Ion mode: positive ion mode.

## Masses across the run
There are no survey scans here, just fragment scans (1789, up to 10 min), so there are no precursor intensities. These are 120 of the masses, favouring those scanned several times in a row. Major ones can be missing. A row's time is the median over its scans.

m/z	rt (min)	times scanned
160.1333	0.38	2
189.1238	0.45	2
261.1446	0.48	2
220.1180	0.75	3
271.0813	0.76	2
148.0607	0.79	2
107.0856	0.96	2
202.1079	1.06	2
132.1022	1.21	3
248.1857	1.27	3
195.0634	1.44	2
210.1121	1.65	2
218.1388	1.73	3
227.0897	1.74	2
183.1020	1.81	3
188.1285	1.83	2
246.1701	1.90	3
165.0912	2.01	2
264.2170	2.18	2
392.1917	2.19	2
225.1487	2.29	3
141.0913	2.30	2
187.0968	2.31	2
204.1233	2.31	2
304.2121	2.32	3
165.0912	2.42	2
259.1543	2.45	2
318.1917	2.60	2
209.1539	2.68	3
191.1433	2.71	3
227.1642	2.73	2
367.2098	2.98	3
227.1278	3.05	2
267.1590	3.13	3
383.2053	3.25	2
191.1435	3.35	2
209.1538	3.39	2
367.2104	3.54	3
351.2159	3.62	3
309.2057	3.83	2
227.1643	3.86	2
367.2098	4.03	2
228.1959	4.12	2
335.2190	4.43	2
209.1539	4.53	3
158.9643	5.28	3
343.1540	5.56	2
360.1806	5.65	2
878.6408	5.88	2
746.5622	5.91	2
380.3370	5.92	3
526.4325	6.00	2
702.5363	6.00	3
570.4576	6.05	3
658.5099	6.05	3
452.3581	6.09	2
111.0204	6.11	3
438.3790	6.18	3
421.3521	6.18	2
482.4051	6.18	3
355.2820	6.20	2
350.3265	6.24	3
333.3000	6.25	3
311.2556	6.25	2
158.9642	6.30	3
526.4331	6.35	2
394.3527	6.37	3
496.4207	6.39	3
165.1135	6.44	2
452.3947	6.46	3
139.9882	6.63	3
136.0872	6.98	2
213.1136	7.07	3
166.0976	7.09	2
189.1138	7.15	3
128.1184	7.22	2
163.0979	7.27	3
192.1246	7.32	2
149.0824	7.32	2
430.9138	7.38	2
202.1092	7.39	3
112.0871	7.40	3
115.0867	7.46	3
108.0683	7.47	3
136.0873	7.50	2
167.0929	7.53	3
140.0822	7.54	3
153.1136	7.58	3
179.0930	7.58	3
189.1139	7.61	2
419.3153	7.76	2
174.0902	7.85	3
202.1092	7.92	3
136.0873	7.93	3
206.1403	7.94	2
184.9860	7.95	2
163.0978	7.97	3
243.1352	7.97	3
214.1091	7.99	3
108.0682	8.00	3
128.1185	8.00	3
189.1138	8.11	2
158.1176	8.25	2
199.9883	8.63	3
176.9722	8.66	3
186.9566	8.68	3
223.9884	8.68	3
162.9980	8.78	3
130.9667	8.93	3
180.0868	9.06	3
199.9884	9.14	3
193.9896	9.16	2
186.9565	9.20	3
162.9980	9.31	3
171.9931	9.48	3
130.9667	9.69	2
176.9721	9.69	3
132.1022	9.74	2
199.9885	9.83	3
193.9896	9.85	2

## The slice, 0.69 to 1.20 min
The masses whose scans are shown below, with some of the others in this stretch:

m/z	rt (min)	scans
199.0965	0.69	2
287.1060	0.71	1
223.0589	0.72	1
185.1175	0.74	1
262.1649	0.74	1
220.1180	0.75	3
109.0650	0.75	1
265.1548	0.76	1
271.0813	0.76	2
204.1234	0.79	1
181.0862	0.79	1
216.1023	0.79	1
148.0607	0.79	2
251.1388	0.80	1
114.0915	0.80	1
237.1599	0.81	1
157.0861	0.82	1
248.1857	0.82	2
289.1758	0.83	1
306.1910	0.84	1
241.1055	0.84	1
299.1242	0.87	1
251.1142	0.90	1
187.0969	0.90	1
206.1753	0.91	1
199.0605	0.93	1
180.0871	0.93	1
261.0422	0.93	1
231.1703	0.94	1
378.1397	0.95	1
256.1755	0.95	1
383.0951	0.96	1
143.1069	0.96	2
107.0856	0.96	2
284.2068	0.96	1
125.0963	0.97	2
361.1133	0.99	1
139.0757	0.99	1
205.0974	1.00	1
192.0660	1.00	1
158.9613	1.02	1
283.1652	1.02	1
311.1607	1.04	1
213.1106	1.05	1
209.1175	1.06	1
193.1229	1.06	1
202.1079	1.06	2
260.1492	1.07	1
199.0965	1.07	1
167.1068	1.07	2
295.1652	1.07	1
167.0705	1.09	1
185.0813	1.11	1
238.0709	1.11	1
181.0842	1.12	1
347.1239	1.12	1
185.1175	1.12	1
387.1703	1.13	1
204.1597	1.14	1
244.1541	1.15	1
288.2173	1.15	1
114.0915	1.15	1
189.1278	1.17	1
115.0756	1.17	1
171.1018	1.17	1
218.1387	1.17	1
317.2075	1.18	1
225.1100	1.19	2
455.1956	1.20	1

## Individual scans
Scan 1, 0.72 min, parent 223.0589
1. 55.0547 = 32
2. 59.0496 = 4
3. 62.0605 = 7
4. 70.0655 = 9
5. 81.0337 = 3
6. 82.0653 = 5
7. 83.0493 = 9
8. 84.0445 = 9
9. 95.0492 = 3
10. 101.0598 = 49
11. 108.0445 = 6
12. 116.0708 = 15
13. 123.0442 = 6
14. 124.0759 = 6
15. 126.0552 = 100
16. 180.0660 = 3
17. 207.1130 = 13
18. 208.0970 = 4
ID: By mass alone: 116.0708 C5H10NO2+, 101.0598 C5H9O2+, 83.0493 C5H7O+, 70.0655 C4H8N+, 55.0547 C4H7+. No confident formula. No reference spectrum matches.

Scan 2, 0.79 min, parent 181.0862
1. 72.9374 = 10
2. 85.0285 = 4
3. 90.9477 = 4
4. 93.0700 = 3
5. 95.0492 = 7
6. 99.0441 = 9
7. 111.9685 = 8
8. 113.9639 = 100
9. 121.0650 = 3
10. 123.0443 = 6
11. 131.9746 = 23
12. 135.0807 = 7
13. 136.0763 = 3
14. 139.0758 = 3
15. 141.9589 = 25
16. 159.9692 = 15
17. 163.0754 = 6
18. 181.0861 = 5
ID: Peaks explained: 135.0807 C9H11O+, 99.0441 C5H7O2+. Tentative composition C10H13O3+. Some main peaks are unassigned, so the spectrum may be mixed.

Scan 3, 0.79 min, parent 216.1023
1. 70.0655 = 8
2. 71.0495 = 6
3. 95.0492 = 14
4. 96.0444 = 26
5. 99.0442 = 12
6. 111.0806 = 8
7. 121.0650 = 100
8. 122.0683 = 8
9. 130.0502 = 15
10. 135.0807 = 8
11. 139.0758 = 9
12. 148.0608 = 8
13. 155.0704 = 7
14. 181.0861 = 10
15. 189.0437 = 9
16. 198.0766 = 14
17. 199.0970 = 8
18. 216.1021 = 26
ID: Peaks explained: 121.0650 C8H9O+, 99.0442 C5H7O2+, 96.0444 C5H6NO+, 95.0492 C6H7O+. Tentative composition C13H14NO2+.

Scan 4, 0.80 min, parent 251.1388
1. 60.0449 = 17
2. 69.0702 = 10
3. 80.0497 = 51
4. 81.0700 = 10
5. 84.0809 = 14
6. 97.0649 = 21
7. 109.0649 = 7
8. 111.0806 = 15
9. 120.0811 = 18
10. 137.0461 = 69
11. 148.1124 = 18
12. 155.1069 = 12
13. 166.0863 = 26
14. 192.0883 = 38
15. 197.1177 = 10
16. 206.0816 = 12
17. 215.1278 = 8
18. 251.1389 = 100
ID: Precursor loses C2H7N to 206.0816. Tentative composition C13H19N2O3+. A better scan would help confirm this.

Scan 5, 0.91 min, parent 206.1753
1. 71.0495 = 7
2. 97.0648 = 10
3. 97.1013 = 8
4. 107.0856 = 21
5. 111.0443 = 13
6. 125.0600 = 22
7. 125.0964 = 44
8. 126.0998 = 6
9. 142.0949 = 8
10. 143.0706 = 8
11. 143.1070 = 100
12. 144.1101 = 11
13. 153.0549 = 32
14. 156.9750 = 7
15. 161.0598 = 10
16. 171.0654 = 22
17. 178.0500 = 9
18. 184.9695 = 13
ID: Peaks explained: 143.1070 C8H15O2+, 125.0964 C8H13O+, 107.0856 C8H11+. Ion C10H24NO3+, likely [M+NH4]+ of C10H20O3; structure open.

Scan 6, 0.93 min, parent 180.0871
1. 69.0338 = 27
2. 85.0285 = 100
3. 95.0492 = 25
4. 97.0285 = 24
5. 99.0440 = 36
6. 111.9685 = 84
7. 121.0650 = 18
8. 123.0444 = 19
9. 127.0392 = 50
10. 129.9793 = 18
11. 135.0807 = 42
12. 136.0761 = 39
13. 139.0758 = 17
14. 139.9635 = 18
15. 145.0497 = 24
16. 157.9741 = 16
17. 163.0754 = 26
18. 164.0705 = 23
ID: Precursor loses H2O + NH3 to 145.0497. Fragment formulas: 127.0392 C6H7O3+, 99.0440 C5H7O2+, 85.0285 C4H5O2+, 69.0338 C4H5O+. Ion C6H14NO5+, likely [M+NH4]+ of C6H10O5; structure open.

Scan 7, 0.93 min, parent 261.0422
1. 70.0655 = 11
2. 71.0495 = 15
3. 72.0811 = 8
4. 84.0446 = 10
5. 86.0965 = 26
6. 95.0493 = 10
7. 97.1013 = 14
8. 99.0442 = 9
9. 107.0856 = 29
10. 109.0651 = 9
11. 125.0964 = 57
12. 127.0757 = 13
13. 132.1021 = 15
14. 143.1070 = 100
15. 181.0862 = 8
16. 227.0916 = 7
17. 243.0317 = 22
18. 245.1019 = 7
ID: Precursor loses H2O to 243.0317. By mass alone: 127.0757 C7H11O2+, 125.0964 C8H13O+, 107.0856 C8H11+, 95.0493 C6H7O+, 71.0495 C4H7O+. No confident formula. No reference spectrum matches.

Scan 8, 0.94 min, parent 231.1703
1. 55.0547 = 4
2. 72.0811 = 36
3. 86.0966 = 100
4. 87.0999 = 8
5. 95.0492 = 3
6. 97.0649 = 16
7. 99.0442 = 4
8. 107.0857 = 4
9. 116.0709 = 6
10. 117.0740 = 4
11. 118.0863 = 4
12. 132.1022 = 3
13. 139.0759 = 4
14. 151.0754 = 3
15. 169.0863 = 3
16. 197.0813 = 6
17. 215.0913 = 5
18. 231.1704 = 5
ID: Peaks explained: 86.0966 C5H12N+, 72.0811 C4H10N+. [M+H]+ of C11H22N2O3; a weak lead is ValylIsoleucine, CCC(C)C(NC(=O)C(N)C(C)C)C(=O)O or something close to it.

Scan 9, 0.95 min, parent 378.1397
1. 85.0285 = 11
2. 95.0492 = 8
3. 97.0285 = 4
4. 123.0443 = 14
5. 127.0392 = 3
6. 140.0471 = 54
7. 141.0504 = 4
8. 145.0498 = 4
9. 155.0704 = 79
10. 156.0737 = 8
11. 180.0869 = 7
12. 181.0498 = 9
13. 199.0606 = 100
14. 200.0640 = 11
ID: Glucosyringic acid, COc1cc(C(=O)O)cc(OC)c1OC1OC(CO)C(O)C(O)C1O or a close isomer (C15H20O10, [M+NH4]+).
Chance of each structure for C15H20O10 [M+NH4]+:
- Glucosyringic acid, COc1cc(C(=O)O)cc(OC)c1OC1OC(CO)C(O)C(O)C1O (40%)
- Benzoic acid + 1O, 2MeO, O-Hex, COc1cc(C(=O)OC2OC(CO)C(O)C(O)C2O)cc(OC)c1O (12%)
- other (48%)

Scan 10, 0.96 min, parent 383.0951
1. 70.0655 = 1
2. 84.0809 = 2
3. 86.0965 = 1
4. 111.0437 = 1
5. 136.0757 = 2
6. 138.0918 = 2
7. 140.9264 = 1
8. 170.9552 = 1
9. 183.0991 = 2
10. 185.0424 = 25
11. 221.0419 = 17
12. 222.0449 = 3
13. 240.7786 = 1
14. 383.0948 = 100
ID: Elutes with scan 9, and together they fit one molecule, C15H20O10, as [M+NH4]+ there and [M+Na]+ here. That would make the ion C15H20NaO10+.
Chance of each structure for C15H20O10 [M+Na]+:
- Benzoic acid + 1O, 2MeO, O-Hex, COc1cc(C(=O)OC2OC(CO)C(O)C(O)C2O)cc(OC)c1O (8%)
- COc1cc(C(=O)OC2OC(CO)C(O)C(O)C2O)cc(O)c1OC (5%)
- Glucosyringic acid, COc1cc(C(=O)O)cc(OC)c1OC1OC(CO)C(O)C(O)C1O (4%)
- other (83%)

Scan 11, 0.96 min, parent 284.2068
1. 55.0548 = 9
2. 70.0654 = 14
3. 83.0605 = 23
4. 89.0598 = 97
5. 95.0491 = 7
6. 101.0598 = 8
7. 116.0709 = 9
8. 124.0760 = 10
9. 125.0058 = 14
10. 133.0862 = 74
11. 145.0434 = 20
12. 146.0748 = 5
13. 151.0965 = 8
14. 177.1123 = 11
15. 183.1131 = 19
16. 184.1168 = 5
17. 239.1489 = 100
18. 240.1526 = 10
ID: Precursor loses C2H7N to 239.1489. Ion C12H30NO6+, likely [M+NH4]+ of C12H26O6; structure open. Likely class: Organooxygen compounds. A better scan would help confirm this.
Chance of each structure for C12H26O6 [M+NH4]+:
- 3,6,9,12,15-Pentaoxaheptadecan-1-ol, CCOCCOCCOCCOCCOCCO (49%)
- other (51%)

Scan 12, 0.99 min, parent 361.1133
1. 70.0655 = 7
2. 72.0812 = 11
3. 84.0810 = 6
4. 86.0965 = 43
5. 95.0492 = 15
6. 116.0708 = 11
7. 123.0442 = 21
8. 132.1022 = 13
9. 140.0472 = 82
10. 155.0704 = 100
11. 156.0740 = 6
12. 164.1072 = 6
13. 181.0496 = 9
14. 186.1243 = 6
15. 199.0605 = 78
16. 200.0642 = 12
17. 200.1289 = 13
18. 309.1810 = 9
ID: Comes out with scan 9, and together they fit one molecule, C15H20O10, as [M+NH4]+ there and [M+H]+ here. Without that clue: Precursor loses C6H10O5 to 199.0605. By mass alone: 155.0704 C8H11O3+, 132.1022 C6H14NO2+, 123.0442 C7H7O2+, 95.0492 C6H7O+, 86.0965 C5H12N+. No confident formula. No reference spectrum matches.

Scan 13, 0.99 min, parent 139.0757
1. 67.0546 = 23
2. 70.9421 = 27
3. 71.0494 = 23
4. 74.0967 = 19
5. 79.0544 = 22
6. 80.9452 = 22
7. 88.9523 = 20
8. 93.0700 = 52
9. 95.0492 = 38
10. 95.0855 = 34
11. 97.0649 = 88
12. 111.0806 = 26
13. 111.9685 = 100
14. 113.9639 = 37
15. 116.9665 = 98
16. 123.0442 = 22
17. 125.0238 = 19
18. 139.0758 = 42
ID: Precursor loses CO to 111.0806, C2H2O to 97.0649, CO2 to 95.0855, CH2O2 to 93.0700. Tentative composition C8H11O2+. This ion alone may not settle the call.

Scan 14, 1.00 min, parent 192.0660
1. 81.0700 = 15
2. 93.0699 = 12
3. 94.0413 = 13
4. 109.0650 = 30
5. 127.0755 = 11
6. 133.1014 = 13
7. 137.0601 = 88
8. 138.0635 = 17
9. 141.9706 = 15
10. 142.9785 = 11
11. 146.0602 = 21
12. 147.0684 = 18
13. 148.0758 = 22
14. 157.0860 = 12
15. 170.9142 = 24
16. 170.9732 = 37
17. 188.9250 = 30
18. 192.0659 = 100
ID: Precursor loses CO2 to 148.0758, CH2O2 to 146.0602. Assigned ions: 137.0601 C8H9O2+, 109.0650 C7H9O+. Ion C10H10NO3+, likely [M+H]+ of C10H9NO3; structure open.

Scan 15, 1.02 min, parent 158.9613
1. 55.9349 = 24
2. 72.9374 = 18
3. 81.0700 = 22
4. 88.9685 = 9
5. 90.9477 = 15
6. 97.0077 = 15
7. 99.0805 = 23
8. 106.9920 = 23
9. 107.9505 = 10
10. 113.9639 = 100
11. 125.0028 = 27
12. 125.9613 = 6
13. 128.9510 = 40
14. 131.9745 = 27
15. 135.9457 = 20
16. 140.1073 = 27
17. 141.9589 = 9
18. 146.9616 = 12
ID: Reads as inorganic or metal-containing ion.

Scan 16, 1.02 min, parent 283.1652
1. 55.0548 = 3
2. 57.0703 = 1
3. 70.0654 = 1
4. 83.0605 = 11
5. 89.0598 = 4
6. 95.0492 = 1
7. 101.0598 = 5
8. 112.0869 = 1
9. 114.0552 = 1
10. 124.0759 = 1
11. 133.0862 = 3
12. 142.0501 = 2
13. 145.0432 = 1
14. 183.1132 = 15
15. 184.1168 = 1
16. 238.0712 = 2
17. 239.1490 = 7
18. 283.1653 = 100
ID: Tentative composition C14H23N2O4+. This ion alone may not settle the call.

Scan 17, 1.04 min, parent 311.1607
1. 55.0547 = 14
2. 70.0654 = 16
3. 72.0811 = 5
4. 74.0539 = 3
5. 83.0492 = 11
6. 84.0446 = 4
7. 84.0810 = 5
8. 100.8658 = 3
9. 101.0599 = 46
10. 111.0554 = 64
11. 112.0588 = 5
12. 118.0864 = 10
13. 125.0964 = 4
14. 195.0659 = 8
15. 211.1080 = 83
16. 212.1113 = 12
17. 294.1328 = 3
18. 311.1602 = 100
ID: Tentative composition C15H23N2O5+. A better scan would help confirm this.

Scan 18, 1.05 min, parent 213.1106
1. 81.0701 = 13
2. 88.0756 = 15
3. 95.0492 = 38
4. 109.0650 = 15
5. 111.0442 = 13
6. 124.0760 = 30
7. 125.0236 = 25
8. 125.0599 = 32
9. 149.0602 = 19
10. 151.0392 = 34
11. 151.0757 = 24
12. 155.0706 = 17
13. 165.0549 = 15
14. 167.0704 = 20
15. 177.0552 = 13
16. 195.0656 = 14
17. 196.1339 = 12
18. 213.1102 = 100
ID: By mass alone: 155.0706 C8H11O3+, 151.0757 C9H11O2+, 125.0599 C7H9O2+, 125.0236 C6H5O3+, 95.0492 C6H7O+. No confident formula. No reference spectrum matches.

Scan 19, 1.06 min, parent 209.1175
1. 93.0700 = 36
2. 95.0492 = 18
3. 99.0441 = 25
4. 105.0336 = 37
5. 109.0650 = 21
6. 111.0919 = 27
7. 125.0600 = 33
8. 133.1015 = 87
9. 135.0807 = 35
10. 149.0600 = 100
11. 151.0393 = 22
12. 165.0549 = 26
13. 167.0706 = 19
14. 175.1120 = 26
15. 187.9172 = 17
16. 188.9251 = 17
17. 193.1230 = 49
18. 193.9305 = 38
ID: Precursor loses C3H6 to 167.0706. By mass alone: 135.0807 C9H11O+, 133.1015 C10H13+, 125.0600 C7H9O2+, 99.0441 C5H7O2+, 93.0700 C7H9+. No confident formula. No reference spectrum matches.

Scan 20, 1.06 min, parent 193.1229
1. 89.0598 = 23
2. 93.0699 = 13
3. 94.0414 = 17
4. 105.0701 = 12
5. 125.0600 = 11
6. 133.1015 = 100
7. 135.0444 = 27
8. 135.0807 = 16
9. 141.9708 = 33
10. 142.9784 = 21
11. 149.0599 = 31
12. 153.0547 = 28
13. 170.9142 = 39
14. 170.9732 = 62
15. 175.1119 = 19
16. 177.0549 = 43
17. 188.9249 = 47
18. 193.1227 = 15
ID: Precursor loses H2O to 175.1119, C2H4O2 to 133.1015, C5H8 to 125.0600. Fragment formulas: 149.0599 C9H9O2+, 133.1015 C10H13+. Ion C12H17O2+, likely [M+H]+ of C12H16O2; structure open.

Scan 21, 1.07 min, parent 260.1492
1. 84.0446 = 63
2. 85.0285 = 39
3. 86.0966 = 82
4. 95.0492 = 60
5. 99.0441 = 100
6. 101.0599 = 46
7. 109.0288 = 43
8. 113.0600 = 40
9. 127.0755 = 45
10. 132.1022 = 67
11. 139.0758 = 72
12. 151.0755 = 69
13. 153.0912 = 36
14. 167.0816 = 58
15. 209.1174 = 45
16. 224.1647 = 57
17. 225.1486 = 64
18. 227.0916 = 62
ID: Fragments: 139.0758 C8H11O2+, 99.0441 C5H7O2+, 86.0966 C5H12N+. Tentative composition C12H22NO5+.
Chance of each structure:
- CC(=O)OCC1OC(OC(C)(C)C)C=CC1=O as [M+NH4]+ (10%)
- methyl 1-acetamido-2,2-diethoxycyclobutane-1-carboxylate, CCOC1(OCC)CCC1(NC(C)=O)C(=O)OC as [M+H]+ (3%)
- other (87%)

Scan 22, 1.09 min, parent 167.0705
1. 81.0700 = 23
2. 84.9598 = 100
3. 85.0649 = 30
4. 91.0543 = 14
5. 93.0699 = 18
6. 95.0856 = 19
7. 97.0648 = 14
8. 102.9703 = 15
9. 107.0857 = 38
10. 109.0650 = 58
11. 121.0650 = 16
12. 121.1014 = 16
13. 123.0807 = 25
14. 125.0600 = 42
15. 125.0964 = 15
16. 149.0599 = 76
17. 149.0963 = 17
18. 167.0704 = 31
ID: Precursor loses H2O to 149.0599, C2H2O to 125.0600, CO2 to 123.0807, C3H2O3 to 81.0700. By mass alone: 125.0600 C7H9O2+, 123.0807 C8H11O+, 109.0650 C7H9O+, 107.0857 C8H11+, 85.0649 C5H9O+. No confident formula. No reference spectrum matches.

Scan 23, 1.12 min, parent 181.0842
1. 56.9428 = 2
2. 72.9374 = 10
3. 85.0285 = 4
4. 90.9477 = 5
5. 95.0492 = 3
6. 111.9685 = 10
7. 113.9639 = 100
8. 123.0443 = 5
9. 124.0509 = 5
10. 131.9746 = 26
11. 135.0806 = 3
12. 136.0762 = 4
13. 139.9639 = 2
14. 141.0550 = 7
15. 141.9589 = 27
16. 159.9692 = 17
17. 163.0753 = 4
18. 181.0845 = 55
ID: Reads as inorganic or metal-containing ion.

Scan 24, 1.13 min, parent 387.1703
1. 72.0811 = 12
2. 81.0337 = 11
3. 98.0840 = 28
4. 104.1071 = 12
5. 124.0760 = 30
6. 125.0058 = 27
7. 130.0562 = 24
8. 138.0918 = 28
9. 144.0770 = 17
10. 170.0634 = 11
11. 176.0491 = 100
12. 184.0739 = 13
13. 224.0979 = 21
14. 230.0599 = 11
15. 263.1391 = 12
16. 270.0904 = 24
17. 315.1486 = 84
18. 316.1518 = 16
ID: By mass alone: 144.0770 C5H10N3O2+, 138.0918 C8H12NO+, 124.0760 C7H10NO+, 104.1071 C5H14NO+, 72.0811 C4H10N+. No confident formula. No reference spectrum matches.

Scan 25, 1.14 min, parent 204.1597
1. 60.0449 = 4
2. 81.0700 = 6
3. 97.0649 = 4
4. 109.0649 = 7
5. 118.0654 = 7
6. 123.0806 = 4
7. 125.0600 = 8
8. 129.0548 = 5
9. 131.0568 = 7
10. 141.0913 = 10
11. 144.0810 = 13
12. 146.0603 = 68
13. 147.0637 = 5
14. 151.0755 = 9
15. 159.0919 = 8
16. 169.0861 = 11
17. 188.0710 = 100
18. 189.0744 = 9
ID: Composition C10H22NO3+; not identified further. A better scan would help confirm this. Some main peaks are unassigned, so the spectrum may be mixed.

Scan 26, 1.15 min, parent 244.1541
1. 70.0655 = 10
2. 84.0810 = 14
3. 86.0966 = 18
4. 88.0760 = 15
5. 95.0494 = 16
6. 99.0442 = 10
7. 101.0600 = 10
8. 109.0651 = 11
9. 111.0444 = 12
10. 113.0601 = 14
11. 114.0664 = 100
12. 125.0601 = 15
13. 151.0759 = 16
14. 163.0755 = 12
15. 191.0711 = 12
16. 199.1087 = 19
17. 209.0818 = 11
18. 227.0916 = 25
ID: Tentative composition C12H22NO4+. A better scan would help confirm this.

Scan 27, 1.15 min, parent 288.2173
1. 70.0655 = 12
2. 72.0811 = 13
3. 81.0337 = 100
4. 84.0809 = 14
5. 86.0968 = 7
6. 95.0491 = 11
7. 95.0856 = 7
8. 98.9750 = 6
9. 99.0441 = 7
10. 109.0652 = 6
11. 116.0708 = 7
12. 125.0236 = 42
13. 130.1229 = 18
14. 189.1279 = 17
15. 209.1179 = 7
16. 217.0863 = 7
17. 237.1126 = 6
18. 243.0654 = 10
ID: Fragment formulas: 130.1229 C7H16NO+, 125.0236 C6H5O3+, 81.0337 C5H5O+. Tentative composition C15H30NO4+.

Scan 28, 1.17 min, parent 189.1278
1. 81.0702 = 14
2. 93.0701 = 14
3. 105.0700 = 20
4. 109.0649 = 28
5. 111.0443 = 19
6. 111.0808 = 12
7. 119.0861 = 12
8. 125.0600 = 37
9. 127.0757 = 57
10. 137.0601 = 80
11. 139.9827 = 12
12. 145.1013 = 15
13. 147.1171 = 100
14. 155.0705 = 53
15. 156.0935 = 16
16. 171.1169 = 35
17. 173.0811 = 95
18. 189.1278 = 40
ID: Precursor loses H2O to 171.1169, C2H2O to 147.1171, C6H6 to 111.0808. Assigned product ions: 171.1169 C13H15+, 147.1171 C11H15+, 109.0649 C7H9O+, 105.0700 C8H9+. Tentative composition C13H17O+. Some main peaks are unassigned, so the spectrum may be mixed.

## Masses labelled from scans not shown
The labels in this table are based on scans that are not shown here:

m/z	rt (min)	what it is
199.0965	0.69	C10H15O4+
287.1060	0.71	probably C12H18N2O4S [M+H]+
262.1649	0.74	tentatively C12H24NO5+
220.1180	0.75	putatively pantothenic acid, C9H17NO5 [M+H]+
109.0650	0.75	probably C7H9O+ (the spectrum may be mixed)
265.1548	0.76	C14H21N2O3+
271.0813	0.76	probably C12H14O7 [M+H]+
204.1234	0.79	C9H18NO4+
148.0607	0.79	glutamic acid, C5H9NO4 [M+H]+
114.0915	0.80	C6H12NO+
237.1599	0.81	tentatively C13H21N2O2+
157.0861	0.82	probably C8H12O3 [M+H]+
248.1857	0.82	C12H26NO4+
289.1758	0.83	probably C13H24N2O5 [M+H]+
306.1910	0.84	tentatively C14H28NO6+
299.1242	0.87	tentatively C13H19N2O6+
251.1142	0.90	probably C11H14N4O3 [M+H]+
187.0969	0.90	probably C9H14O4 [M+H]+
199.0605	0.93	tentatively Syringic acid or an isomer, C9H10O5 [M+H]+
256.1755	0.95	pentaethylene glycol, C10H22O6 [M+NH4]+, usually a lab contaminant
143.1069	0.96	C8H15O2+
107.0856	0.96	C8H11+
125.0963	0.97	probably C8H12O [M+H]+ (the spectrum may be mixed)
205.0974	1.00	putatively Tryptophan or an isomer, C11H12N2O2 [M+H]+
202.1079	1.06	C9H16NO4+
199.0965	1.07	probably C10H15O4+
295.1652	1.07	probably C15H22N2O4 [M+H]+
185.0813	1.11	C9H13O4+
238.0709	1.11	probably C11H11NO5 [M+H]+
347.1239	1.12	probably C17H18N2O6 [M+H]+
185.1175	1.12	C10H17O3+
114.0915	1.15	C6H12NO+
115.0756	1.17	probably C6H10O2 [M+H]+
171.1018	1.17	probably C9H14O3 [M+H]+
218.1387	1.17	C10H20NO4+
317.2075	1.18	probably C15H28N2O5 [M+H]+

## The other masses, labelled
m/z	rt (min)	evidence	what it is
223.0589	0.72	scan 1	unassigned
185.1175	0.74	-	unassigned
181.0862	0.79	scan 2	tentatively C10H13O3+ (the spectrum may be mixed)
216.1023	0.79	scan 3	tentatively C13H14NO2+
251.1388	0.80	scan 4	tentatively C13H19N2O3+
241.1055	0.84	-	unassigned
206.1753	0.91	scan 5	probably C10H20O3 [M+NH4]+
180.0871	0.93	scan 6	probably C6H10O5 [M+NH4]+
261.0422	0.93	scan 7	unassigned
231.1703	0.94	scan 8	tentatively ValylIsoleucine or an isomer, C11H22N2O3 [M+H]+
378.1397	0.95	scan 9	Glucosyringic acid or an isomer, C15H20O10 [M+NH4]+
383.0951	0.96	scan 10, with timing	probably [M+Na]+ of the molecule that gives 378.1397 (Glucosyringic acid or an isomer)
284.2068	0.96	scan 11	probably C12H26O6 [M+NH4]+
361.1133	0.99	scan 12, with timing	probably [M+H]+ of the molecule that gives 378.1397 (Glucosyringic acid or an isomer)
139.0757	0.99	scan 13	tentatively C8H11O2+
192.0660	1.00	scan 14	probably C10H9NO3 [M+H]+
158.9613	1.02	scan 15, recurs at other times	probably an inorganic or metal-containing ion (perhaps background, or a peak's tail)
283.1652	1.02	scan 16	tentatively C14H23N2O4+
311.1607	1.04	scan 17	tentatively C15H23N2O5+
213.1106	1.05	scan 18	unassigned
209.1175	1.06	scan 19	unassigned
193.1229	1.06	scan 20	probably C12H16O2 [M+H]+
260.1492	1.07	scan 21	tentatively C12H22NO5+
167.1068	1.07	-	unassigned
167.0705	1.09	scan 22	unassigned
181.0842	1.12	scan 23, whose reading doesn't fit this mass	unassigned
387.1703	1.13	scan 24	unassigned
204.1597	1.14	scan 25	probably C10H22NO3+ (the spectrum may be mixed)
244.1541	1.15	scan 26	tentatively C12H22NO4+
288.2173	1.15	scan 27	tentatively C15H30NO4+
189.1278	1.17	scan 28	tentatively C13H17O+ (the spectrum may be mixed)
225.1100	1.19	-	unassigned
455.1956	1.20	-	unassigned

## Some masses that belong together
- At 0.95 min, 3 masses probably come from one molecule, Glucosyringic acid or an isomer (C15H20O10): 378.1397 [M+NH4]+, 361.1133 [M+H]+ and 383.0951 [M+Na]+.